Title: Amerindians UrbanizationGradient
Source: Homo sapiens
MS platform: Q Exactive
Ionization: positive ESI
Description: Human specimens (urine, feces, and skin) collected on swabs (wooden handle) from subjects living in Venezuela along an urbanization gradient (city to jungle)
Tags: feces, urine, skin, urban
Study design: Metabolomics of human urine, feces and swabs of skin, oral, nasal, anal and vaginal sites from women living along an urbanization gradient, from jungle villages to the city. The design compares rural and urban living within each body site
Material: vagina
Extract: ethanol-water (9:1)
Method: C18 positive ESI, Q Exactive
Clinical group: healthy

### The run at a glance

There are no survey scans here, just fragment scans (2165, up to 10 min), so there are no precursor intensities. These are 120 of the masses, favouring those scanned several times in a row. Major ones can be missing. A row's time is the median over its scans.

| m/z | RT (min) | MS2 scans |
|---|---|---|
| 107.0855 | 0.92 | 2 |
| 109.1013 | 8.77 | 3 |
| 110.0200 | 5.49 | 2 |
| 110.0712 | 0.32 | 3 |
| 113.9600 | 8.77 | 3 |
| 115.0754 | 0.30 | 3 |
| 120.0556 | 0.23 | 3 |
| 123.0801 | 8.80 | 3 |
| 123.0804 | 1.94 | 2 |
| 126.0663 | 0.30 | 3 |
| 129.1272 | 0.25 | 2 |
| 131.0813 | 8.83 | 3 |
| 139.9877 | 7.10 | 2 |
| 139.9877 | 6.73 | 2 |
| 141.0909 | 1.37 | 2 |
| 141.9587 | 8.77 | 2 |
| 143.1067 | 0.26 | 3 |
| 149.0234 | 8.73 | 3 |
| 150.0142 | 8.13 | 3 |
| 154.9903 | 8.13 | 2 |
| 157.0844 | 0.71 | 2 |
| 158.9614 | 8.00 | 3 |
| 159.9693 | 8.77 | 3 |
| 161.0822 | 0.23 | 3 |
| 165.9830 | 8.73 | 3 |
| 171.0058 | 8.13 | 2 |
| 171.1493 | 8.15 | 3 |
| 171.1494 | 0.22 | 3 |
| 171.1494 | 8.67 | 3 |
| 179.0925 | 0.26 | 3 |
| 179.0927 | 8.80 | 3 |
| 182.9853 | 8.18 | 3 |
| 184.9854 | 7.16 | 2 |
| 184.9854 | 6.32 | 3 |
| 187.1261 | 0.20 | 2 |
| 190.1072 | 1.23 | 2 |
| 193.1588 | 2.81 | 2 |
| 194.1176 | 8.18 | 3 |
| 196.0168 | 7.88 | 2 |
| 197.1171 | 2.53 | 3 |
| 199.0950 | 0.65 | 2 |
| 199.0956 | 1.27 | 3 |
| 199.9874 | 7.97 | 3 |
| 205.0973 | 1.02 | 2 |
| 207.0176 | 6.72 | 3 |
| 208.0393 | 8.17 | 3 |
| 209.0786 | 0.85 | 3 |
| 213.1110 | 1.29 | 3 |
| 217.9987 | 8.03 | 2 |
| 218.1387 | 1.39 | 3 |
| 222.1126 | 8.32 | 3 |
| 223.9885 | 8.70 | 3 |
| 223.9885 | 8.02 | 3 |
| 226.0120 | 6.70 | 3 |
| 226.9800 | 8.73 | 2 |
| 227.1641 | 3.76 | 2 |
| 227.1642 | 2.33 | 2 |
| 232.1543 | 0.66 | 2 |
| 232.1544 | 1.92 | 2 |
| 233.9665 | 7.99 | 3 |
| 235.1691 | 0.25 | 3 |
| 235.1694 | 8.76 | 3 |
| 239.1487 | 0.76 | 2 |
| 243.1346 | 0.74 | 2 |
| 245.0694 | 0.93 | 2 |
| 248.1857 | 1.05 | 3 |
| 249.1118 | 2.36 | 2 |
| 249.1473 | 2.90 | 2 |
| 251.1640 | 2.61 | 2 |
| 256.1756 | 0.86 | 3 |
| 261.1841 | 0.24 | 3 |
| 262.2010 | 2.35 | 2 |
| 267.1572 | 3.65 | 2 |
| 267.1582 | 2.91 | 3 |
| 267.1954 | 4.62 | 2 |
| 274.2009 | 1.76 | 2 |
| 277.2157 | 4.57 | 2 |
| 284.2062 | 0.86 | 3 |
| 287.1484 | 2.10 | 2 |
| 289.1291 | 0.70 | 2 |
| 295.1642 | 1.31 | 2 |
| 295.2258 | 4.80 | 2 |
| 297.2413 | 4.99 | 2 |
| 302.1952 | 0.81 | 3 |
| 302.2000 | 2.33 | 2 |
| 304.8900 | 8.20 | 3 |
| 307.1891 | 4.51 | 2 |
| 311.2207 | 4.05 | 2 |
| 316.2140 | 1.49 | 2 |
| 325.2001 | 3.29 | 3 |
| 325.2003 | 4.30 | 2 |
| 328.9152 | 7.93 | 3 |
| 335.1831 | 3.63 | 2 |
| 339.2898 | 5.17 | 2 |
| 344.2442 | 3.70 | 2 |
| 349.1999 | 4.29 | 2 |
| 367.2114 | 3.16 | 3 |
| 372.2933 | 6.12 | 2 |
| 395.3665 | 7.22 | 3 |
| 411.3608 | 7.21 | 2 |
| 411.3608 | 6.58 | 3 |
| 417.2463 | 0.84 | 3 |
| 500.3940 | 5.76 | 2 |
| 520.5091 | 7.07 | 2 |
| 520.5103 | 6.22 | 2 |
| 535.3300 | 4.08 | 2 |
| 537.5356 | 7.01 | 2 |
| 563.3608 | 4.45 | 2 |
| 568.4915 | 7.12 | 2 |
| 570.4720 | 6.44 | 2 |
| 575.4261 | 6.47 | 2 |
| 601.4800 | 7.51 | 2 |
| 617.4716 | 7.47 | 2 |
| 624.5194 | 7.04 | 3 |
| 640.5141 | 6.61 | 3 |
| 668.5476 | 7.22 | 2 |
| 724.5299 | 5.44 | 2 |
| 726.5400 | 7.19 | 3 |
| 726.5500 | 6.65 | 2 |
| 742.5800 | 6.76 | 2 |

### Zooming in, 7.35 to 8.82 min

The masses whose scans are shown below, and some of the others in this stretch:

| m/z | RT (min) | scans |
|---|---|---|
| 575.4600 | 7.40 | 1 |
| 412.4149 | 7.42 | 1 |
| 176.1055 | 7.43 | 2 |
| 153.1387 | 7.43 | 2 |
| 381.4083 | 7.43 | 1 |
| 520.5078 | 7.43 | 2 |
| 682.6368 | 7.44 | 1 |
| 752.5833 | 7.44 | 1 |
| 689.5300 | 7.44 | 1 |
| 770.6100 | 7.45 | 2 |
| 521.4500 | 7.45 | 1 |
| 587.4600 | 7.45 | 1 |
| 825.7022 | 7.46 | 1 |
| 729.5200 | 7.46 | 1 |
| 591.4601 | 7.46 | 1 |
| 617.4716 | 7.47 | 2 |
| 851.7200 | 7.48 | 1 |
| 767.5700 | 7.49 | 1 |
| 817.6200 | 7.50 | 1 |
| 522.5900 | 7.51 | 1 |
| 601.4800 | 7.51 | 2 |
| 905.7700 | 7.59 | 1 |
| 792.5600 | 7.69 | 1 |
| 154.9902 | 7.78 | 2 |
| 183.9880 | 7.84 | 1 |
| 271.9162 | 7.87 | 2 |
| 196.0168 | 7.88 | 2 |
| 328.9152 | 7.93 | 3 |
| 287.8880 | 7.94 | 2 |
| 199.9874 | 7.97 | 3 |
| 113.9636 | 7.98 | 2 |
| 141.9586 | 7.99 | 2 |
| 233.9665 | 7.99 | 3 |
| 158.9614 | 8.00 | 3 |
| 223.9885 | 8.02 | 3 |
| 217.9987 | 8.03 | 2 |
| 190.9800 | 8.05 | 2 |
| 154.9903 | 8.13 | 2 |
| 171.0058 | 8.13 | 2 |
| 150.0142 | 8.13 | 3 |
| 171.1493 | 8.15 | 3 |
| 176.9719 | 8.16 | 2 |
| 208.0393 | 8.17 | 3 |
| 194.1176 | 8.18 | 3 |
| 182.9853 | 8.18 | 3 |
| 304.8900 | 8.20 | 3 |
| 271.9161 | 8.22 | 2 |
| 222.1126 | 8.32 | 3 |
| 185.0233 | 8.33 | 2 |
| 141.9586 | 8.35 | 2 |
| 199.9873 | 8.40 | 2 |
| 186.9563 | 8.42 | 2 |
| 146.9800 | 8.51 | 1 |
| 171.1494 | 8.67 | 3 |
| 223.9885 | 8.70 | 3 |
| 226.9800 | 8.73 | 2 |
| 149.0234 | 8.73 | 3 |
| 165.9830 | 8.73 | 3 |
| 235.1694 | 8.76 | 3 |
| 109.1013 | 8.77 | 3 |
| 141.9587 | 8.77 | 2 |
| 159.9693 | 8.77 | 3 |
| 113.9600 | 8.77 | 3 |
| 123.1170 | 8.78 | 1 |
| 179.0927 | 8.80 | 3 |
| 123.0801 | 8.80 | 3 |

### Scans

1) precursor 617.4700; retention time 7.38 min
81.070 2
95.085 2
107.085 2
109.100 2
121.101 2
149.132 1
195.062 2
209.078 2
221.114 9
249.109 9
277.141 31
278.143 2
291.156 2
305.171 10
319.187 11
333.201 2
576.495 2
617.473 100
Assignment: By mass alone: 109.100 C8H13+, 95.085 C7H11+, 81.070 C6H9+.

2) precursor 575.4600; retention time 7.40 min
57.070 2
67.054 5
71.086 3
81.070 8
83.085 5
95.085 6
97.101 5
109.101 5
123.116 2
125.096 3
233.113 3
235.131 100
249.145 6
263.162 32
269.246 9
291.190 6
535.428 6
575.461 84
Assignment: By mass alone: 109.101 C8H13+, 95.085 C7H11+, 83.085 C6H11+, 81.070 C6H9+, 67.054 C5H7+.

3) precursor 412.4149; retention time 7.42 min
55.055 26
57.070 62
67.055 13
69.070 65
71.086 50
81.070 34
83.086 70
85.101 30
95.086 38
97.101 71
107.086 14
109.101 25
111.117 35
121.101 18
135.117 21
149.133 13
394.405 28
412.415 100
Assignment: Ion formula probably C26H54NO2+.
Fragment ions: 55.055: C4H7+ | 57.070: C4H9+ | 67.055: C5H7+ | 69.070: C5H9+ | 71.086: C5H11+ | 81.070: C6H9+ | 83.086: C6H11+ | 85.101: C6H13+ | 95.086: C7H11+ | 97.101: C7H13+ | 107.086: C8H11+ | 109.101: C8H13+ | 111.117: C8H15+ | 135.117: C10H15+ | 149.133: C11H17+ | 394.405: C26H52NO+ loss of H2O | 412.415: C26H54NO2+ precursor

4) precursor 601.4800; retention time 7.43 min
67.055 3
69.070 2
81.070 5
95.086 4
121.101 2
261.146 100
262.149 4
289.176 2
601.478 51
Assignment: By mass alone: 81.070 C6H9+. Formula candidates: C36H66NaO5+ 0.12.

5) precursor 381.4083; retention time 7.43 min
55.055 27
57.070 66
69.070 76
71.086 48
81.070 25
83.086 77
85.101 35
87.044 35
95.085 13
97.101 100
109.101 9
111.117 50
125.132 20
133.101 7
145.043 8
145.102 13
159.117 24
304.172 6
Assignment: Composition C26H53O+; not identified further.
Fragment ions: 55.055: C4H7+ | 57.070: C4H9+ | 69.070: C5H9+ | 71.086: C5H11+ | 81.070: C6H9+ | 83.086: C6H11+ | 85.101: C6H13+ | 95.085: C7H11+ | 97.101: C7H13+ | 109.101: C8H13+ | 111.117: C8H15+ | 125.132: C9H17+

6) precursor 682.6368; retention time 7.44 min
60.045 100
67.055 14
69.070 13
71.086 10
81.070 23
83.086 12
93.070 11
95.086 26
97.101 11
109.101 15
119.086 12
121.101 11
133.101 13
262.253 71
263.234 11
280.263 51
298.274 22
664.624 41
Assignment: C42H84NO5+; most likely C42H83NO5 as [M+H]+. No structure assigned.
Fragment ions: 60.045: C2H6NO+ | 67.055: C5H7+ | 69.070: C5H9+ | 71.086: C5H11+ | 81.070: C6H9+ | 83.086: C6H11+ | 93.070: C7H9+ | 95.086: C7H11+ | 97.101: C7H13+ | 109.101: C8H13+ | 119.086: C9H11+ | 262.253: C18H32N+ | 280.263: C18H34NO+ | 298.274: C18H36NO2+ | 664.624: C42H82NO4+ loss of H2O

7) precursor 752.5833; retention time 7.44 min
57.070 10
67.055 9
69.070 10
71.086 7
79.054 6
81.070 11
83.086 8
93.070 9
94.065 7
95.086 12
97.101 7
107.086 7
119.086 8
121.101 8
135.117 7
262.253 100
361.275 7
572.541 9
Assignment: Ion formula probably C47H78NO6+.
Fragment ions: 57.070: C4H9+ | 67.055: C5H7+ | 69.070: C5H9+ | 71.086: C5H11+ | 79.054: C6H7+ | 81.070: C6H9+ | 83.086: C6H11+ | 93.070: C7H9+ | 94.065: C6H8N+ | 95.086: C7H11+ | 97.101: C7H13+ | 107.086: C8H11+ | 119.086: C9H11+ | 135.117: C10H15+ | 262.253: C18H32N+ | 361.275: C23H37O3+ | 572.541: C38H70NO2+

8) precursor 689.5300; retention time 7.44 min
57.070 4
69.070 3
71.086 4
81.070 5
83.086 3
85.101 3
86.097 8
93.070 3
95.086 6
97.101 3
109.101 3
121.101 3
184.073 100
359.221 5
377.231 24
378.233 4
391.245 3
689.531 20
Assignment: By mass alone: 95.086 C7H11+, 86.097 C5H12N+, 81.070 C6H9+.

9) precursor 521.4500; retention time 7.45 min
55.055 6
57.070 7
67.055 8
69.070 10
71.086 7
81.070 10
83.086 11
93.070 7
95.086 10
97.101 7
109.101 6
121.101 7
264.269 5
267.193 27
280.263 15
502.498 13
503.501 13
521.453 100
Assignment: By mass alone: 109.101 C8H13+, 97.101 C7H13+, 95.086 C7H11+, 93.070 C7H9+, 83.086 C6H11+, 81.070 C6H9+, 71.086 C5H11+, 69.070 C5H9+, 67.055 C5H7+, 57.070 C4H9+, 55.055 C4H7+.

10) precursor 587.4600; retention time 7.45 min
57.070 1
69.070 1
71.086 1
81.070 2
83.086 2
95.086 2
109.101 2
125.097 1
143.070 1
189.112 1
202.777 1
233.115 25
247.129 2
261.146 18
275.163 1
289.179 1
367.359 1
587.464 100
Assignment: By mass alone: 109.101 C8H13+, 95.086 C7H11+, 83.086 C6H11+, 81.070 C6H9+, 71.086 C5H11+, 69.070 C5H9+.

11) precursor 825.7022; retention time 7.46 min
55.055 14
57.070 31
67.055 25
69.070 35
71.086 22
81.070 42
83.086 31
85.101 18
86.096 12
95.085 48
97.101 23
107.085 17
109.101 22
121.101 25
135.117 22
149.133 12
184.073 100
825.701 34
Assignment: By mass alone: 149.133 C11H17+, 135.117 C10H15+, 109.101 C8H13+, 107.085 C8H11+, 97.101 C7H13+, 95.085 C7H11+, 86.096 C5H12N+, 85.101 C6H13+, 83.086 C6H11+, 81.070 C6H9+, 71.086 C5H11+, 69.070 C5H9+, 67.055 C5H7+, 57.070 C4H9+, 55.055 C4H7+.

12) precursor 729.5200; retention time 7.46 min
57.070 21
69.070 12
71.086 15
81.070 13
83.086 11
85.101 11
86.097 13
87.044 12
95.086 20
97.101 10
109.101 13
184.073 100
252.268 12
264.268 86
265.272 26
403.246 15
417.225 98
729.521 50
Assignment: By mass alone: 109.101 C8H13+, 97.101 C7H13+, 95.086 C7H11+, 87.044 C4H7O2+, 86.097 C5H12N+, 85.101 C6H13+, 83.086 C6H11+, 81.070 C6H9+, 71.086 C5H11+, 69.070 C5H9+, 57.070 C4H9+.

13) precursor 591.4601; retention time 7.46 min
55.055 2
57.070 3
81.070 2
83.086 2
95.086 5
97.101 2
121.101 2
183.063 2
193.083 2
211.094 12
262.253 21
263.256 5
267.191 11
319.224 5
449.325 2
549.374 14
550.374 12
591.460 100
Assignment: By mass alone: 97.101 C7H13+, 95.086 C7H11+, 83.086 C6H11+, 81.070 C6H9+, 57.070 C4H9+, 55.055 C4H7+.

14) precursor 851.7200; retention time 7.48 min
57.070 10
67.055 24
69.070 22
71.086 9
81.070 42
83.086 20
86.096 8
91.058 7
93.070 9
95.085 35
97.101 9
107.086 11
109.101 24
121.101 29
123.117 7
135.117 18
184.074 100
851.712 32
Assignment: By mass alone: 135.117 C10H15+, 123.117 C9H15+, 109.101 C8H13+, 107.086 C8H11+, 97.101 C7H13+, 95.085 C7H11+, 93.070 C7H9+, 86.096 C5H12N+, 83.086 C6H11+, 81.070 C6H9+, 71.086 C5H11+, 69.070 C5H9+, 67.055 C5H7+, 57.070 C4H9+.

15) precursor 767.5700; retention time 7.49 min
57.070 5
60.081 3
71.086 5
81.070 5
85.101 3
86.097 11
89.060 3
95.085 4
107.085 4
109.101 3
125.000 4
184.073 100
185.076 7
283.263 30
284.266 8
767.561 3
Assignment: Ion formula probably C43H80N2O7P+. Another ion of the same compound would help confirm this.
Fragment ions: 57.070: C4H9+ | 71.086: C5H11+ | 81.070: C6H9+ | 86.097: C5H12N+ | 95.085: C7H11+ | 184.073: C5H15NO4P+ | 283.263: C18H35O2+ | 767.561: C43H80N2O7P+ precursor

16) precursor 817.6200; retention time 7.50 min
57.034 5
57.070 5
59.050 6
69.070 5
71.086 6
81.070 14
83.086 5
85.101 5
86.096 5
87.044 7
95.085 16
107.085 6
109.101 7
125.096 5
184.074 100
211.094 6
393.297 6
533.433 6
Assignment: By mass alone: 109.101 C8H13+, 107.085 C8H11+, 95.085 C7H11+, 87.044 C4H7O2+, 85.101 C6H13+, 83.086 C6H11+, 81.070 C6H9+, 71.086 C5H11+, 69.070 C5H9+, 59.050 C3H7O+, 57.070 C4H9+, 57.034 C3H5O+.

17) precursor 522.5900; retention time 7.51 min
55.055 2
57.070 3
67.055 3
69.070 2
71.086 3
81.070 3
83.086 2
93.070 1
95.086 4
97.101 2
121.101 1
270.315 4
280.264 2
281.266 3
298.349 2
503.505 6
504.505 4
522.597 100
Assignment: By mass alone: 97.101 C7H13+, 95.086 C7H11+, 93.070 C7H9+, 83.086 C6H11+, 81.070 C6H9+, 71.086 C5H11+, 69.070 C5H9+, 67.055 C5H7+, 57.070 C4H9+, 55.055 C4H7+.

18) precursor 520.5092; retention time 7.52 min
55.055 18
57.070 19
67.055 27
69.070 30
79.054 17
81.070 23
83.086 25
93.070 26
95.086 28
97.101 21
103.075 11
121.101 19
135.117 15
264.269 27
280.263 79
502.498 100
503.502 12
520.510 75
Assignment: C34H66NO2+; most likely C34H67NO3 as [M+H-H2O]+. No structure assigned.
Fragment ions: 55.055: C4H7+ | 57.070: C4H9+ | 67.055: C5H7+ | 69.070: C5H9+ | 79.054: C6H7+ | 81.070: C6H9+ | 83.086: C6H11+ | 93.070: C7H9+ | 95.086: C7H11+ | 97.101: C7H13+ | 103.075: C5H11O2+ | 135.117: C10H15+ | 264.269: C18H34N+ | 280.263: C18H34NO+ | 502.498: C34H64NO+ loss of H2O | 520.510: C34H66NO2+ precursor

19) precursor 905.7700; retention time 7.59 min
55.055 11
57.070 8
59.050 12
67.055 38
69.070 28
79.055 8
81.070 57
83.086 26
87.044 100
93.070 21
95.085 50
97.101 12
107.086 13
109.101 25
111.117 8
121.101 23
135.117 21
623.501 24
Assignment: By mass alone: 135.117 C10H15+, 111.117 C8H15+, 109.101 C8H13+, 107.086 C8H11+, 97.101 C7H13+, 95.085 C7H11+, 93.070 C7H9+, 87.044 C4H7O2+, 83.086 C6H11+, 81.070 C6H9+, 79.055 C6H7+, 69.070 C5H9+, 67.055 C5H7+, 59.050 C3H7O+, 57.070 C4H9+, 55.055 C4H7+.

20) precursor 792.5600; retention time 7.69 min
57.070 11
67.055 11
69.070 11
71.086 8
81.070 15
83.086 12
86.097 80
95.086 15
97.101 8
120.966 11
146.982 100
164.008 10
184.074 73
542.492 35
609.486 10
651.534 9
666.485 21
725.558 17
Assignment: By mass alone: 97.101 C7H13+, 95.086 C7H11+, 86.097 C5H12N+, 83.086 C6H11+, 81.070 C6H9+, 71.086 C5H11+, 69.070 C5H9+, 67.055 C5H7+, 57.070 C4H9+.

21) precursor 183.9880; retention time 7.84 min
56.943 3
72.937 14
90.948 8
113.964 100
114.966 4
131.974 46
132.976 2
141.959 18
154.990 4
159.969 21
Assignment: Reads as inorganic or metal-containing ion.

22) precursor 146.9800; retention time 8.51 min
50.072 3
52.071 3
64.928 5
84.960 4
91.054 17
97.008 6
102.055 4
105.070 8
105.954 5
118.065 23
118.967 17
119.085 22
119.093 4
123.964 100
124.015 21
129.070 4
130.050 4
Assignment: Unassigned.

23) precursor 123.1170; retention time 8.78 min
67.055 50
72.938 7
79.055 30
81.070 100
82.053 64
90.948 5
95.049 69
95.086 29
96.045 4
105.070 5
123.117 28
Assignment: Composition C9H15+; not identified further.
Fragment ions: 67.055: C5H7+ loss of C4H8 | 79.055: C6H7+ loss of C3H8 | 81.070: C6H9+ loss of C3H6 | 95.086: C7H11+ loss of C2H4 | 123.117: C9H15+ precursor

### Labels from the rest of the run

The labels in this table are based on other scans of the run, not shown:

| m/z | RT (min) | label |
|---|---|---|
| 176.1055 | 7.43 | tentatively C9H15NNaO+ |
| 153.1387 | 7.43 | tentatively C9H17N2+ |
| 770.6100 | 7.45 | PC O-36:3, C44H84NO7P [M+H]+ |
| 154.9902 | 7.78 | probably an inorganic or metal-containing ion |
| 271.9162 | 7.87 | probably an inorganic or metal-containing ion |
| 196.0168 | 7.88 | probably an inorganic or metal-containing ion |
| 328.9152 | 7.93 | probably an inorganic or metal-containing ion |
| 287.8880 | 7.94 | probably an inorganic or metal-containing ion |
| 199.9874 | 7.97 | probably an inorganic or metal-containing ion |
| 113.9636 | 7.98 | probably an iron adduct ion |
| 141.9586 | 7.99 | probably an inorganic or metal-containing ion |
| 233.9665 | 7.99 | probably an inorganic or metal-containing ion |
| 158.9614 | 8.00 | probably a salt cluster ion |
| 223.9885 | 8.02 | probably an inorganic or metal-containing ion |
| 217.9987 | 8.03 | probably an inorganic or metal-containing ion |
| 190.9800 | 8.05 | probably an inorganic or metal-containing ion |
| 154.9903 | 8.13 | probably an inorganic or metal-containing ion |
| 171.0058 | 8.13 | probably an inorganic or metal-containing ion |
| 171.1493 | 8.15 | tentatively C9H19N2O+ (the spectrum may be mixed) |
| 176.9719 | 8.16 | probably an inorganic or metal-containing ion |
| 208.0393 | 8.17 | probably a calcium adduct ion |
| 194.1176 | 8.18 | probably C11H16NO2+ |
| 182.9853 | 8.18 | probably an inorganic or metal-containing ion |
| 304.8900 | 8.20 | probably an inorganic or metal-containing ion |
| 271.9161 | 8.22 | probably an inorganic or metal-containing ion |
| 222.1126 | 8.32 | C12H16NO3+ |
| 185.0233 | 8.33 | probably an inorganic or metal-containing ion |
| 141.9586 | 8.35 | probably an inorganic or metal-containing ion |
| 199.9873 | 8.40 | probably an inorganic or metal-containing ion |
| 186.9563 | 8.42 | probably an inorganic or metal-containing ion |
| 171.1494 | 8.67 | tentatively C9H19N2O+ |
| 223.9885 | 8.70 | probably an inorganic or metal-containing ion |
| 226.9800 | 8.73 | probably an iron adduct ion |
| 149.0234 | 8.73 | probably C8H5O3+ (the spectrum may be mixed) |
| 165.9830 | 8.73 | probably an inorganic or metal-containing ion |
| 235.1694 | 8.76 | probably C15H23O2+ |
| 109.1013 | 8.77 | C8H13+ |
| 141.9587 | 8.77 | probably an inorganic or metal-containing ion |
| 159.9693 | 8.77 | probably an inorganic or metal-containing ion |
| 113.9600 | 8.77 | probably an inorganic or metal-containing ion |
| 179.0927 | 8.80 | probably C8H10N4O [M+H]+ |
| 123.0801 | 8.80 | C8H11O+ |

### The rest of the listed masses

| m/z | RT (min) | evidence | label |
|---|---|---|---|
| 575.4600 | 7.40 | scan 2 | unassigned |
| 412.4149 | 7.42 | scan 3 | tentatively C26H54NO2+ |
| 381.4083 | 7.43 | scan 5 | C26H53O+ |
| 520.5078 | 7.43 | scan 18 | probably C34H67NO3 [M+H-H2O]+ |
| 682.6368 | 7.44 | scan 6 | probably C42H83NO5 [M+H]+ |
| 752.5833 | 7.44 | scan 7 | tentatively C47H78NO6+ |
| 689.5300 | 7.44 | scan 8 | unassigned |
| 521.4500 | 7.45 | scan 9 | unassigned |
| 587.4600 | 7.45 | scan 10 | unassigned |
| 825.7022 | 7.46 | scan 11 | unassigned |
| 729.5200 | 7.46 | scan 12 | unassigned |
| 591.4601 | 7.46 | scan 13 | unassigned |
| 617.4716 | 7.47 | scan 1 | unassigned |
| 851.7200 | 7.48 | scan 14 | unassigned |
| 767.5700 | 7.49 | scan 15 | tentatively C43H80N2O7P+ |
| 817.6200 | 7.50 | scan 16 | unassigned |
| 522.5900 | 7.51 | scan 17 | unassigned |
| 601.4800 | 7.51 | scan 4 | unassigned |
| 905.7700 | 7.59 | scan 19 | unassigned |
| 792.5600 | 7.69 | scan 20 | unassigned |
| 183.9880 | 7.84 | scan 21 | probably an inorganic or metal-containing ion |
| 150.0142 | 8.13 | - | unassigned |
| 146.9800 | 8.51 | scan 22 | unassigned |
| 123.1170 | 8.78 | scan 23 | C9H15+ |